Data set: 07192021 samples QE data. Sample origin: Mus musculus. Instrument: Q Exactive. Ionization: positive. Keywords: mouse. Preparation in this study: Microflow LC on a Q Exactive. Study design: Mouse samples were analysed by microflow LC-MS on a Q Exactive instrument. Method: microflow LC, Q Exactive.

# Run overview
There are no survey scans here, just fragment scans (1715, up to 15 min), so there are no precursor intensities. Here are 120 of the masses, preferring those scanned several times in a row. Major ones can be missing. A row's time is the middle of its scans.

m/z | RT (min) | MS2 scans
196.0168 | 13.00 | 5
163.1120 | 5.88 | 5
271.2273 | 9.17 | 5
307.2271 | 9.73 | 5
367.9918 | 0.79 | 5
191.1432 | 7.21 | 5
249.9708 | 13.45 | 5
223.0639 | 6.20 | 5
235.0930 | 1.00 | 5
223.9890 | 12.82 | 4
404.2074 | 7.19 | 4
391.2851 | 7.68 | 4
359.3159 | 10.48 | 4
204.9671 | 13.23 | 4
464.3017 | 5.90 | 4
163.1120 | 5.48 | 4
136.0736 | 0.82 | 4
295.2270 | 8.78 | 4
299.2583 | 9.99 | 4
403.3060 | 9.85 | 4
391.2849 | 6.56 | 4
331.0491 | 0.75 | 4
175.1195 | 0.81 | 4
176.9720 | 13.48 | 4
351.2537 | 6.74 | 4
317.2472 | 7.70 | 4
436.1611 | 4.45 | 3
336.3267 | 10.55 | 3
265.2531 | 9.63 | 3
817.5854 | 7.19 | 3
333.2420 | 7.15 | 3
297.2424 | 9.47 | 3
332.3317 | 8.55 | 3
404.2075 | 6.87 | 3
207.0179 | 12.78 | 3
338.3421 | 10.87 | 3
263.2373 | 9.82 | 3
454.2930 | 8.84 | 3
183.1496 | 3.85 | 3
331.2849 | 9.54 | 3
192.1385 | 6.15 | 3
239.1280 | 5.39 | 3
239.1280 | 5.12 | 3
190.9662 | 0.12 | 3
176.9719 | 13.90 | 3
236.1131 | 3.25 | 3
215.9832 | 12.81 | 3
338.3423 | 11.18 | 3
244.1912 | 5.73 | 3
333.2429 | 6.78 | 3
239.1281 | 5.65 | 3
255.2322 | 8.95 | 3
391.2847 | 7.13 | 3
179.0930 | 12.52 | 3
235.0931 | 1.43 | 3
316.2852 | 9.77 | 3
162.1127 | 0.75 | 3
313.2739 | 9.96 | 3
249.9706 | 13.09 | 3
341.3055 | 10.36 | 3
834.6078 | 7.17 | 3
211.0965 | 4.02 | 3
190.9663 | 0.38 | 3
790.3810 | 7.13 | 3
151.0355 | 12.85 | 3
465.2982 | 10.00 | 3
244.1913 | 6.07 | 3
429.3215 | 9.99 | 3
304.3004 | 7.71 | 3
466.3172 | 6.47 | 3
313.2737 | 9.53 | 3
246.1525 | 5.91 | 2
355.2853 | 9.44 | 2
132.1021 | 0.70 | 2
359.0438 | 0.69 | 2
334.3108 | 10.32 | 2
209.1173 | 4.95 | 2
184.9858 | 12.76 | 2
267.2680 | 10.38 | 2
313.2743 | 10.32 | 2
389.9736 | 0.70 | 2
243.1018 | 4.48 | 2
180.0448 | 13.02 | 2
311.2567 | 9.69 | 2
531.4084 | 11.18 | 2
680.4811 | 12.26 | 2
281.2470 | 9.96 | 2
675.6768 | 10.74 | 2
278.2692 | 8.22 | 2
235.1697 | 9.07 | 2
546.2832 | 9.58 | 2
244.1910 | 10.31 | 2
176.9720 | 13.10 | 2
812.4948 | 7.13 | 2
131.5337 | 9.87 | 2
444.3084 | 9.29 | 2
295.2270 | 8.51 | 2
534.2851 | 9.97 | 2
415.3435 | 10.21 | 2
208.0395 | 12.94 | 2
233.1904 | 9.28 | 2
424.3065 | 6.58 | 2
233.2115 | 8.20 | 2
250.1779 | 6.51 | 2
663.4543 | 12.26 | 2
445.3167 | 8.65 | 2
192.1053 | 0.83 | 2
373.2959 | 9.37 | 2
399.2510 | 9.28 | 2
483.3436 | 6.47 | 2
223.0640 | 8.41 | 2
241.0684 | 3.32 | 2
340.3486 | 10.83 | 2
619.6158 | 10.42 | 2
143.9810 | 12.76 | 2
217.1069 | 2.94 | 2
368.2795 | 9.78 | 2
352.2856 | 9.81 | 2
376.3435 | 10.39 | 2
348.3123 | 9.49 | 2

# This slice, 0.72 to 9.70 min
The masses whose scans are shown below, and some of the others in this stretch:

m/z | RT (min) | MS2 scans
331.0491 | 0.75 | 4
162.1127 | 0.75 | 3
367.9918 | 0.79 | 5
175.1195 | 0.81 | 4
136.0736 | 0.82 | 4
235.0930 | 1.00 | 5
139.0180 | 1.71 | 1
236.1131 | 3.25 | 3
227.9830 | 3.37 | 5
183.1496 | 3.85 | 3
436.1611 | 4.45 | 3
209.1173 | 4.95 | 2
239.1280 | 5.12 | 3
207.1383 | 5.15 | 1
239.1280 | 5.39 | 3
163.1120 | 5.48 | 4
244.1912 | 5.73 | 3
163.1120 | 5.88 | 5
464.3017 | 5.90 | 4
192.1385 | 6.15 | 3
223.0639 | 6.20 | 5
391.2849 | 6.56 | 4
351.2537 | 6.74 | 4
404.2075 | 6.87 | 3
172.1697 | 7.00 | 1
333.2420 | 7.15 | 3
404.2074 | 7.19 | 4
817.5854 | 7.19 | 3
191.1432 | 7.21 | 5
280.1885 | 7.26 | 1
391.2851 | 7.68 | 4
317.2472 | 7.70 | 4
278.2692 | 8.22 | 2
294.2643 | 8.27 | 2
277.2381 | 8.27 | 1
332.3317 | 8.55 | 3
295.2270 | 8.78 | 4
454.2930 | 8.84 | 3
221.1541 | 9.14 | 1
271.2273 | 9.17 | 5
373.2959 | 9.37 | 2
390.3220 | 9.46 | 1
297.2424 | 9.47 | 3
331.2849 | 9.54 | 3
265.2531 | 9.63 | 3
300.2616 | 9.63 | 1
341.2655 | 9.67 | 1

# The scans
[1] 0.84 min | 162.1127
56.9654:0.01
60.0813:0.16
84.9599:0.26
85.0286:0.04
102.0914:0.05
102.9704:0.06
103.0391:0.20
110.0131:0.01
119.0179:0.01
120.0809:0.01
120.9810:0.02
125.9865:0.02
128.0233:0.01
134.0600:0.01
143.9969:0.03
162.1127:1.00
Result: Composition C7H16NO3+; not identified further.
Annotated peaks: 60.0813: C3H10N+; 85.0286: C4H5O2+; 102.0914: C5H12NO+ (loss of C2H4O2); 103.0391: C4H7O3+ (loss of C3H9N); 162.1127: C7H16NO3+ (precursor)

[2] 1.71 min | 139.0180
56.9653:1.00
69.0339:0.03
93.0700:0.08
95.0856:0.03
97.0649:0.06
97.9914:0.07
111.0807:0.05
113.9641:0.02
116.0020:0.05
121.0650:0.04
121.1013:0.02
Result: Likely calcium adduct ion: CaC4H7N2O+.

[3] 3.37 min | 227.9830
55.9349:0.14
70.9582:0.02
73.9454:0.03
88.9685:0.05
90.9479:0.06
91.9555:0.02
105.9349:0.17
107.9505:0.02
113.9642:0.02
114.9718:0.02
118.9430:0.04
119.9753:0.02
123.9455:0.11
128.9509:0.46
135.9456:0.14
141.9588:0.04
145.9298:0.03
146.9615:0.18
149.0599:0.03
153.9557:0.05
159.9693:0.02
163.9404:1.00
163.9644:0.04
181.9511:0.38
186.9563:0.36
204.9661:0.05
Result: Likely inorganic or metal-containing ion.

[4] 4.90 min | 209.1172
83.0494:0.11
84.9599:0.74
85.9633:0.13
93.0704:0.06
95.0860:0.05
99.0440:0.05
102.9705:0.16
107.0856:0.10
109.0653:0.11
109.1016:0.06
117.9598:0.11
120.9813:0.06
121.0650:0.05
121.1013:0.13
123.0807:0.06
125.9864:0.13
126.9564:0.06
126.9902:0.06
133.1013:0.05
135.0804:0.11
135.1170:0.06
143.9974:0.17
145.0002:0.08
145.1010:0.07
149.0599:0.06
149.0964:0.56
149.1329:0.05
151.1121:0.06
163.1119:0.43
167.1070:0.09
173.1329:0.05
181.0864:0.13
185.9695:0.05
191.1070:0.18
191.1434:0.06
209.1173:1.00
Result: Composition C12H17O3+; not identified further.
Annotated peaks: 83.0494: C5H7O+; 93.0704: C7H9+; 95.0860: C7H11+; 99.0440: C5H7O2+; 107.0856: C8H11+; 109.0653: C7H9O+; 109.1016: C8H13+; 121.0650: C8H9O+ (loss of C4H8O2); 121.1013: C9H13+ (loss of C3H4O3); 123.0807: C8H11O+ (loss of C4H6O2); 133.1013: C10H13+ (loss of C2H4O3); 135.0804: C9H11O+ (loss of C3H6O2); 135.1170: C10H15+ (loss of C2H2O3); 145.1010: C11H13+ (loss of CH2O2 + H2O); 149.0599: C9H9O2+ (loss of C3H8O); 149.0964: C10H13O+ (loss of C2H4O2); 151.1121: C10H15O+ (loss of C2H2O2); 163.1119: C11H15O+ (loss of CH2O2); 167.1070: C10H15O2+ (loss of C2H2O); 181.0864: C10H13O3+ (loss of C2H4); 191.1070: C12H15O2+ (loss of H2O); 209.1173: C12H17O3+ (precursor)

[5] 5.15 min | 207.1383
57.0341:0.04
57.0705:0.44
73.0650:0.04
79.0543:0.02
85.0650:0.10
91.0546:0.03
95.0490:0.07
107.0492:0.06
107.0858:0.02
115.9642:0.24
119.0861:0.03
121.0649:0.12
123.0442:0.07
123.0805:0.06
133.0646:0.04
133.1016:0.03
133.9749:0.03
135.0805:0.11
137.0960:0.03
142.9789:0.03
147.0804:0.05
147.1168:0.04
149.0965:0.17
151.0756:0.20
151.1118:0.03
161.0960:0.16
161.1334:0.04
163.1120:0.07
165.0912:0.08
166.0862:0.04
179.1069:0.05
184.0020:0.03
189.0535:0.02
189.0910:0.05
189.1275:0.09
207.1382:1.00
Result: Likely formula C13H18O2 ([M+H]+, ion C13H19O2+).
Annotated peaks: 57.0341: C3H5O+; 57.0705: C4H9+; 73.0650: C4H9O+; 79.0543: C6H7+; 85.0650: C5H9O+; 91.0546: C7H7+; 95.0490: C6H7O+; 107.0492: C7H7O+; 107.0858: C8H11+; 119.0861: C9H11+ (loss of C4H8O2); 121.0649: C8H9O+ (loss of C5H10O); 123.0442: C7H7O2+ (loss of C6H12); 123.0805: C8H11O+ (loss of C5H8O); 133.0646: C9H9O+ (loss of C4H10O); 133.1016: C10H13+ (loss of C3H6O2); 135.0805: C9H11O+ (loss of C4H8O); 137.0960: C9H13O+ (loss of C4H6O); 147.0804: C10H11O+ (loss of C3H8O); 147.1168: C11H15+ (loss of C2H4O2); 149.0965: C10H13O+ (loss of C3H6O); 151.0756: C9H11O2+ (loss of C4H8); 151.1118: C10H15O+ (loss of C3H4O); 161.0960: C11H13O+ (loss of C2H6O); 161.1334: C12H17+ (loss of CH2O2); 163.1120: C11H15O+ (loss of C2H4O); 165.0912: C10H13O2+ (loss of C3H6); 179.1069: C11H15O2+ (loss of C2H4); 189.1275: C13H17O+ (loss of H2O); 207.1382: C13H19O2+ (precursor)

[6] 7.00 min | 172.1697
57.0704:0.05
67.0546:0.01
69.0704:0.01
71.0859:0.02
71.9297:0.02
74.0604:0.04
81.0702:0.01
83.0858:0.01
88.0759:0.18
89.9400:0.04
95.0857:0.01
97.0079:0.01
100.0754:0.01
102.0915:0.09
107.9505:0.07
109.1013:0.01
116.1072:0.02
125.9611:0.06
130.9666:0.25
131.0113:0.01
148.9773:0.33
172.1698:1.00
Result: Likely formula C10H21NO ([M+H]+, ion C10H22NO+).

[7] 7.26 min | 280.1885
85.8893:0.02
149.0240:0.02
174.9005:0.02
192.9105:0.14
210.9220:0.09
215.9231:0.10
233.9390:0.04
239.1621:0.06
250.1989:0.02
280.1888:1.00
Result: Composition C14H27NNaO3+; not identified further. Another ion of the same compound would help confirm this.

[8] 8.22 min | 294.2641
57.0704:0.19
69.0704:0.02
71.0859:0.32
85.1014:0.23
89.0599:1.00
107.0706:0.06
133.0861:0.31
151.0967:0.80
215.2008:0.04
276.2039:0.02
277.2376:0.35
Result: Tentatively 2-[2-(2-nonoxyethoxy)ethoxy]ethanol, CCCCCCCCCOCCOCCOCCO (C15H32O4, [M+NH4]+). Likely class: Organooxygen compounds.
Annotated peaks: 57.0704: C4H9+; 71.0859: C5H11+; 85.1014: C6H13+; 107.0706: C4H11O3+; 151.0967: C6H15O4+; 277.2376: C15H33O4+ (loss of NH3)
Structure candidates for C15H32O4 [M+NH4]+, most likely first: 2-[2-(2-nonoxyethoxy)ethoxy]ethanol, CCCCCCCCCOCCOCCOCCO: 0.52; 2-[2-[2-(7-methyloctoxy)ethoxy]ethoxy]ethanol, CC(C)CCCCCCOCCOCCOCCO: 0.03; other: 0.45

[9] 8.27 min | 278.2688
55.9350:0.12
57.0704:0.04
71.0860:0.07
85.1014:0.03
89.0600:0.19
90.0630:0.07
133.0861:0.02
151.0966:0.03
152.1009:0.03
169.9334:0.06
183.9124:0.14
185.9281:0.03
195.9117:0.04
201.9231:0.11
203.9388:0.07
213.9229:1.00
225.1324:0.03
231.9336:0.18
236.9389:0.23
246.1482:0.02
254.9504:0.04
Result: Fragments with one fitting formula: 71.0860 C5H11+.

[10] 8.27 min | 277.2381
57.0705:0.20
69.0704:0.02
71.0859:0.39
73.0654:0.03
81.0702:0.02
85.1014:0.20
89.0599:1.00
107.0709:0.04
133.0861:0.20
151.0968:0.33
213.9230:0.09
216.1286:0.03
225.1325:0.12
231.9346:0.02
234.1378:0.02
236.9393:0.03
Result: Elutes with scan 8, and together they fit one molecule, C15H32O4, as [M+NH4]+ there and [M+H]+ here. Tentatively 2-[2-(2-nonoxyethoxy)ethoxy]ethanol, CCCCCCCCCOCCOCCOCCO (C15H32O4, [M+H]+).
Annotated peaks: 57.0705: C4H9+; 71.0859: C5H11+; 85.1014: C6H13+; 107.0709: C4H11O3+; 151.0968: C6H15O4+
Structure candidates for C15H32O4 [M+H]+, most likely first: 2-[2-(2-nonoxyethoxy)ethoxy]ethanol, CCCCCCCCCOCCOCCOCCO: 0.63; other: 0.37

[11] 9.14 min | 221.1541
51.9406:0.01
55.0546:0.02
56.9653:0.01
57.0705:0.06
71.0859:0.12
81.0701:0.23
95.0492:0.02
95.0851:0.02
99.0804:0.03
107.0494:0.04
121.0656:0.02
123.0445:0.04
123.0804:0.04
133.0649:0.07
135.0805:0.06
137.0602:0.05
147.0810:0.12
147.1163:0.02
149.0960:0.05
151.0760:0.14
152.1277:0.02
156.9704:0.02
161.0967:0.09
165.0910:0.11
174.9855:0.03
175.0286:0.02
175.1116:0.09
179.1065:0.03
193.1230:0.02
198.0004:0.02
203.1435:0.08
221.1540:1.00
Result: [M+H]+ of C14H20O2, probably 1-(4-ethoxyphenyl)-4-methylpentan-1-one, CCOc1ccc(C(=O)CCC(C)C)cc1. Likely class: Organooxygen compounds.
Annotated peaks: 55.0546: C4H7+; 57.0705: C4H9+ (piece *CC(C)C); 71.0859: C5H11+ (piece *CCC(C)C); 81.0701: C6H9+; 95.0492: C6H7O+; 95.0851: C7H11+; 99.0804: C6H11O+ (piece *C(=O)CCC(C)C); 107.0494: C7H7O+; 121.0656: C8H9O+ (piece *c1ccc(OCC)cc1); 123.0445: C7H7O2+ (loss of C7H14); 123.0804: C8H11O+ (piece *c1ccc(OCC)cc1); 133.0649: C9H9O+ (loss of C5H12O); 135.0805: C9H11O+ (loss of C5H10O); 137.0602: C8H9O2+ (loss of C6H12); 147.0810: C10H11O+ (loss of C4H10O); 147.1163: C11H15+ (loss of C3H6O2); 149.0960: C10H13O+ (loss of C4H8O); 151.0760: C9H11O2+ (piece *C(=O)c1ccc(OCC)cc1); 161.0967: C11H13O+ (loss of C3H8O); 165.0910: C10H13O2+ (piece *CC(=O)c1ccc(OCC)cc1); 175.1116: C12H15O+ (loss of C2H6O); 179.1065: C11H15O2+ (loss of C3H6); 193.1230: C12H17O2+ (loss of C2H4); 203.1435: C14H19O+ (loss of H2O); 221.1540: C14H21O2+ (precursor)
Structure candidates for C14H20O2 [M+H]+, most likely first: 1-(4-ethoxyphenyl)-4-methylpentan-1-one, CCOc1ccc(C(=O)CCC(C)C)cc1: 0.73; other: 0.27

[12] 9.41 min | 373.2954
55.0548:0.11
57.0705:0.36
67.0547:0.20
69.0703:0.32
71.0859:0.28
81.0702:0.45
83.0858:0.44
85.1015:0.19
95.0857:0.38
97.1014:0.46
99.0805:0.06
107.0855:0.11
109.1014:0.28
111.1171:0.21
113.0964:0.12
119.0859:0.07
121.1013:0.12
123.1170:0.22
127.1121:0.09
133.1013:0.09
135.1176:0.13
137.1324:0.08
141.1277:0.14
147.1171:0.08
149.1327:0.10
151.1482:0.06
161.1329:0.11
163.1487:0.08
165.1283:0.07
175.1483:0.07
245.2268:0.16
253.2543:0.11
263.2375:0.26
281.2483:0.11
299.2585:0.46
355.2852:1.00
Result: Probably MG 18:1;O, C21H40O5, as [M+H]+.
Annotated peaks: 55.0548: C4H7+; 57.0705: C4H9+; 67.0547: C5H7+; 69.0703: C5H9+; 71.0859: C5H11+; 81.0702: C6H9+; 83.0858: C6H11+; 85.1015: C6H13+; 95.0857: C7H11+; 97.1014: C7H13+; 99.0805: C6H11O+; 107.0855: C8H11+; 109.1014: C8H13+; 111.1171: C8H15+; 113.0964: C7H13O+; 119.0859: C9H11+; 121.1013: C9H13+; 123.1170: C9H15+; 127.1121: C8H15O+; 133.1013: C10H13+; 135.1176: C10H15+; 137.1324: C10H17+; 141.1277: C9H17O+; 147.1171: C11H15+; 149.1327: C11H17+; 151.1482: C11H19+; 161.1329: C12H17+; 163.1487: C12H19+; 165.1283: C11H17O+; 175.1483: C13H19+; 245.2268: C18H29+; 263.2375: C18H31O+; 281.2483: C18H33O2+ (loss of C3H8O3); 299.2585: C18H35O3+ (loss of C3H6O2); 355.2852: C21H39O4+ (loss of H2O)

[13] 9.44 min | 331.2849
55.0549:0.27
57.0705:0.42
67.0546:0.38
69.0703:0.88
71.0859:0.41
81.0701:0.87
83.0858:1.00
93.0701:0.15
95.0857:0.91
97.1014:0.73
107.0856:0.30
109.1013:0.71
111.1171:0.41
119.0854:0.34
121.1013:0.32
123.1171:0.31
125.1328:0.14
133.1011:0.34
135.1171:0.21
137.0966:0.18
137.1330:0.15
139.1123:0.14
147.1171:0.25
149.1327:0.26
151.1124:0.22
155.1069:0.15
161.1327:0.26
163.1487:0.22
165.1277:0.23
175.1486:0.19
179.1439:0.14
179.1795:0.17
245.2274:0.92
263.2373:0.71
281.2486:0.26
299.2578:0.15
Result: Likely formula C19H38O4 ([M+H]+, ion C19H39O4+).
Annotated peaks: 55.0549: C4H7+; 57.0705: C4H9+; 67.0546: C5H7+; 69.0703: C5H9+; 71.0859: C5H11+; 81.0701: C6H9+; 83.0858: C6H11+; 93.0701: C7H9+; 95.0857: C7H11+; 97.1014: C7H13+; 107.0856: C8H11+; 109.1013: C8H13+; 111.1171: C8H15+; 119.0854: C9H11+; 121.1013: C9H13+; 123.1171: C9H15+; 125.1328: C9H17+; 133.1011: C10H13+; 135.1171: C10H15+; 137.0966: C9H13O+; 137.1330: C10H17+; 139.1123: C9H15O+; 147.1171: C11H15+; 149.1327: C11H17+; 151.1124: C10H15O+; 155.1069: C9H15O2+; 161.1327: C12H17+; 163.1487: C12H19+; 165.1277: C11H17O+; 175.1486: C13H19+; 179.1439: C12H19O+; 179.1795: C13H23+; 245.2274: C18H29+; 263.2373: C18H31O+; 281.2486: C18H33O2+; 299.2578: C18H35O3+ (loss of CH4O)
Structure candidates for C19H38O4 [M+H]+, most likely first: methyl 9,18-dihydroxyoctadecanoate, COC(=O)CCCCCCCC(O)CCCCCCCCCO: 0.18; methyl 10,18-dihydroxyoctadecanoate, COC(=O)CCCCCCCCC(O)CCCCCCCCO: 0.16; methyl 9,10-dihydroxyoctadecanoate, CCCCCCCCC(O)C(O)CCCCCCCC(=O)OC: 0.04; other: 0.62

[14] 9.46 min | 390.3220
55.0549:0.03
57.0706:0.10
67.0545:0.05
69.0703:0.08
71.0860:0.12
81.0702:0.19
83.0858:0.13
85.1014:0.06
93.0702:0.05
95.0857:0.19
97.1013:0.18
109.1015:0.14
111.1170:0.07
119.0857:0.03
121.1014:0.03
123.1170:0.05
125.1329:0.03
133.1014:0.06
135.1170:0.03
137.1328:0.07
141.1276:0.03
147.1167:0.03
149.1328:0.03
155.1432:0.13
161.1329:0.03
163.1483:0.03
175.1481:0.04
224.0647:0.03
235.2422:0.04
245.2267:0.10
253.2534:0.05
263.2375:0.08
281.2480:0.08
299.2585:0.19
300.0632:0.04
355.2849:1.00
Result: Probably MG 18:1;O, C21H40O5, as [M+NH4]+.
Annotated peaks: 57.0706: C4H9+; 67.0545: C5H7+; 69.0703: C5H9+; 71.0860: C5H11+; 81.0702: C6H9+; 83.0858: C6H11+; 85.1014: C6H13+; 93.0702: C7H9+; 95.0857: C7H11+; 97.1013: C7H13+; 109.1015: C8H13+; 111.1170: C8H15+; 123.1170: C9H15+; 133.1014: C10H13+; 137.1328: C10H17+; 155.1432: C10H19O+; 175.1481: C13H19+; 245.2267: C18H29+; 253.2534: C17H33O+; 263.2375: C18H31O+; 281.2480: C18H33O2+; 299.2585: C18H35O3+ (loss of C3H9NO2); 355.2849: C21H39O4+ (loss of H2O + NH3)

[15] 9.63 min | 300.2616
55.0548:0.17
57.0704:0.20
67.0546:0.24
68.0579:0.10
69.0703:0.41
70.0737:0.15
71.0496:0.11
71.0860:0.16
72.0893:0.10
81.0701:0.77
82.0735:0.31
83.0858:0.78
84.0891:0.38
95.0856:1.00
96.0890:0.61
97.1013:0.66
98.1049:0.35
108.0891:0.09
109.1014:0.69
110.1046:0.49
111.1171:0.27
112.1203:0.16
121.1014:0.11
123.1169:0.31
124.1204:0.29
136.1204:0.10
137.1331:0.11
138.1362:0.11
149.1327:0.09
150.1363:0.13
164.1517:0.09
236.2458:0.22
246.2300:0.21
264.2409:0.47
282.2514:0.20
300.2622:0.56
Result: Composition C18H35O3+; not identified further. What was isolated is the M+1 isotope of that ion.

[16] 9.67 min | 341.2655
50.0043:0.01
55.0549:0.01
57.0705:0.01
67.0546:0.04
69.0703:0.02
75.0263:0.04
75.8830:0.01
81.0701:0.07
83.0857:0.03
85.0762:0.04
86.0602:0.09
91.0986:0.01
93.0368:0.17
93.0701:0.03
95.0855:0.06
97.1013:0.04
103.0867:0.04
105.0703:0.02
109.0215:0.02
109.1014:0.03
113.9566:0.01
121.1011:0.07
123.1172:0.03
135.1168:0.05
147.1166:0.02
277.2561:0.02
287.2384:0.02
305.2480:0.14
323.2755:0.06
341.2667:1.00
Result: Fragments with one fitting formula: 135.1168 C10H15+, 123.1172 C9H15+, 121.1011 C9H13+, 109.1014 C8H13+, 105.0703 C8H9+, 103.0867 C4H11N2O+, 97.1013 C7H13+, 95.0855 C7H11+, 93.0701 C7H9+, 86.0602 C4H8NO+, 85.0762 C4H9N2+, 83.0857 C6H11+, 81.0701 C6H9+, 69.0703 C5H9+, 67.0546 C5H7+.

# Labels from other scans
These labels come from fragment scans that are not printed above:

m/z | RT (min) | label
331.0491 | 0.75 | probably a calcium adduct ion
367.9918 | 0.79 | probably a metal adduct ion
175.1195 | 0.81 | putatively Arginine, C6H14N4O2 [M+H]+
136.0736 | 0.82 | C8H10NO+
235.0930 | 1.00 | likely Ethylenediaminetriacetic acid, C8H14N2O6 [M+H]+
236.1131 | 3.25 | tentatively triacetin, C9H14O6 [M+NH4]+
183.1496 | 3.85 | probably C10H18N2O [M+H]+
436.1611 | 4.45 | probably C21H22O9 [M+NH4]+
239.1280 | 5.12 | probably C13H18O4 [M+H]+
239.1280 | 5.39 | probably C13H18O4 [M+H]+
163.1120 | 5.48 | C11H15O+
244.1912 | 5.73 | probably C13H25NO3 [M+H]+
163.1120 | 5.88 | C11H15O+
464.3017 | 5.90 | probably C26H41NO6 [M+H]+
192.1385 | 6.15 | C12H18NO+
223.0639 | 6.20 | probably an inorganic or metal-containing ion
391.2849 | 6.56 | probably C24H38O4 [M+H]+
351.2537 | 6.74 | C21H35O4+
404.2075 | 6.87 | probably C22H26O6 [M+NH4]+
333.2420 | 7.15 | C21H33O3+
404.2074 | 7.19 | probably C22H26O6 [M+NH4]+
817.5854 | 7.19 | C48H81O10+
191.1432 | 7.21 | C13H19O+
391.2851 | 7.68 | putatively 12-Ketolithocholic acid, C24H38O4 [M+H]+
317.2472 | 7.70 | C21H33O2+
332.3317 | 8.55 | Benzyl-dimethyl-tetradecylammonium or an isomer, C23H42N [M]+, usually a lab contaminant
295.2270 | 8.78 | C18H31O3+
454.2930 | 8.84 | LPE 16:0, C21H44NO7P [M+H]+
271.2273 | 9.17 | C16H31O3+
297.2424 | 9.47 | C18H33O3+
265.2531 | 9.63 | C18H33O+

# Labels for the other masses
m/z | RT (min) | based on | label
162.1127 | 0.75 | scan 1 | C7H16NO3+
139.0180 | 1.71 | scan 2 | probably a calcium adduct ion
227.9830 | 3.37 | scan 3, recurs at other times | probably an inorganic or metal-containing ion (perhaps background, or a peak's tail)
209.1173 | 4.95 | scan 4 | C12H17O3+
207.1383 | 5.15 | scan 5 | probably C13H18O2 [M+H]+
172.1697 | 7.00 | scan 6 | probably C10H21NO [M+H]+
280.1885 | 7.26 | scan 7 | probably C14H27NNaO3+
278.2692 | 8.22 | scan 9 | unassigned
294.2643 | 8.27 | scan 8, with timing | probably [M+NH4]+ of the molecule that gives 277.2381 (tentatively 2-[2-(2-nonoxyethoxy)ethoxy]ethanol), usually a lab contaminant
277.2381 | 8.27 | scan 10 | tentatively 2-[2-(2-nonoxyethoxy)ethoxy]ethanol, C15H32O4 [M+H]+, usually a lab contaminant
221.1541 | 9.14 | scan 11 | likely 1-(4-ethoxyphenyl)-4-methylpentan-1-one, C14H20O2 [M+H]+
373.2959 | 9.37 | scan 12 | likely MG 18:1;O, C21H40O5 [M+H]+
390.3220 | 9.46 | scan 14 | likely MG 18:1;O, C21H40O5 [M+NH4]+
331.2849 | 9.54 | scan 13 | probably C19H38O4 [M+H]+
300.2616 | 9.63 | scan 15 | perhaps an isotope peak of C18H35O3+
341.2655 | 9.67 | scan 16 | unassigned

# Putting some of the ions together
- At 8.27 min, 2 masses probably come from one molecule, tentatively 2-[2-(2-nonoxyethoxy)ethoxy]ethanol (C15H32O4), usually a lab contaminant: 277.2381 [M+H]+ and 294.2643 [M+NH4]+.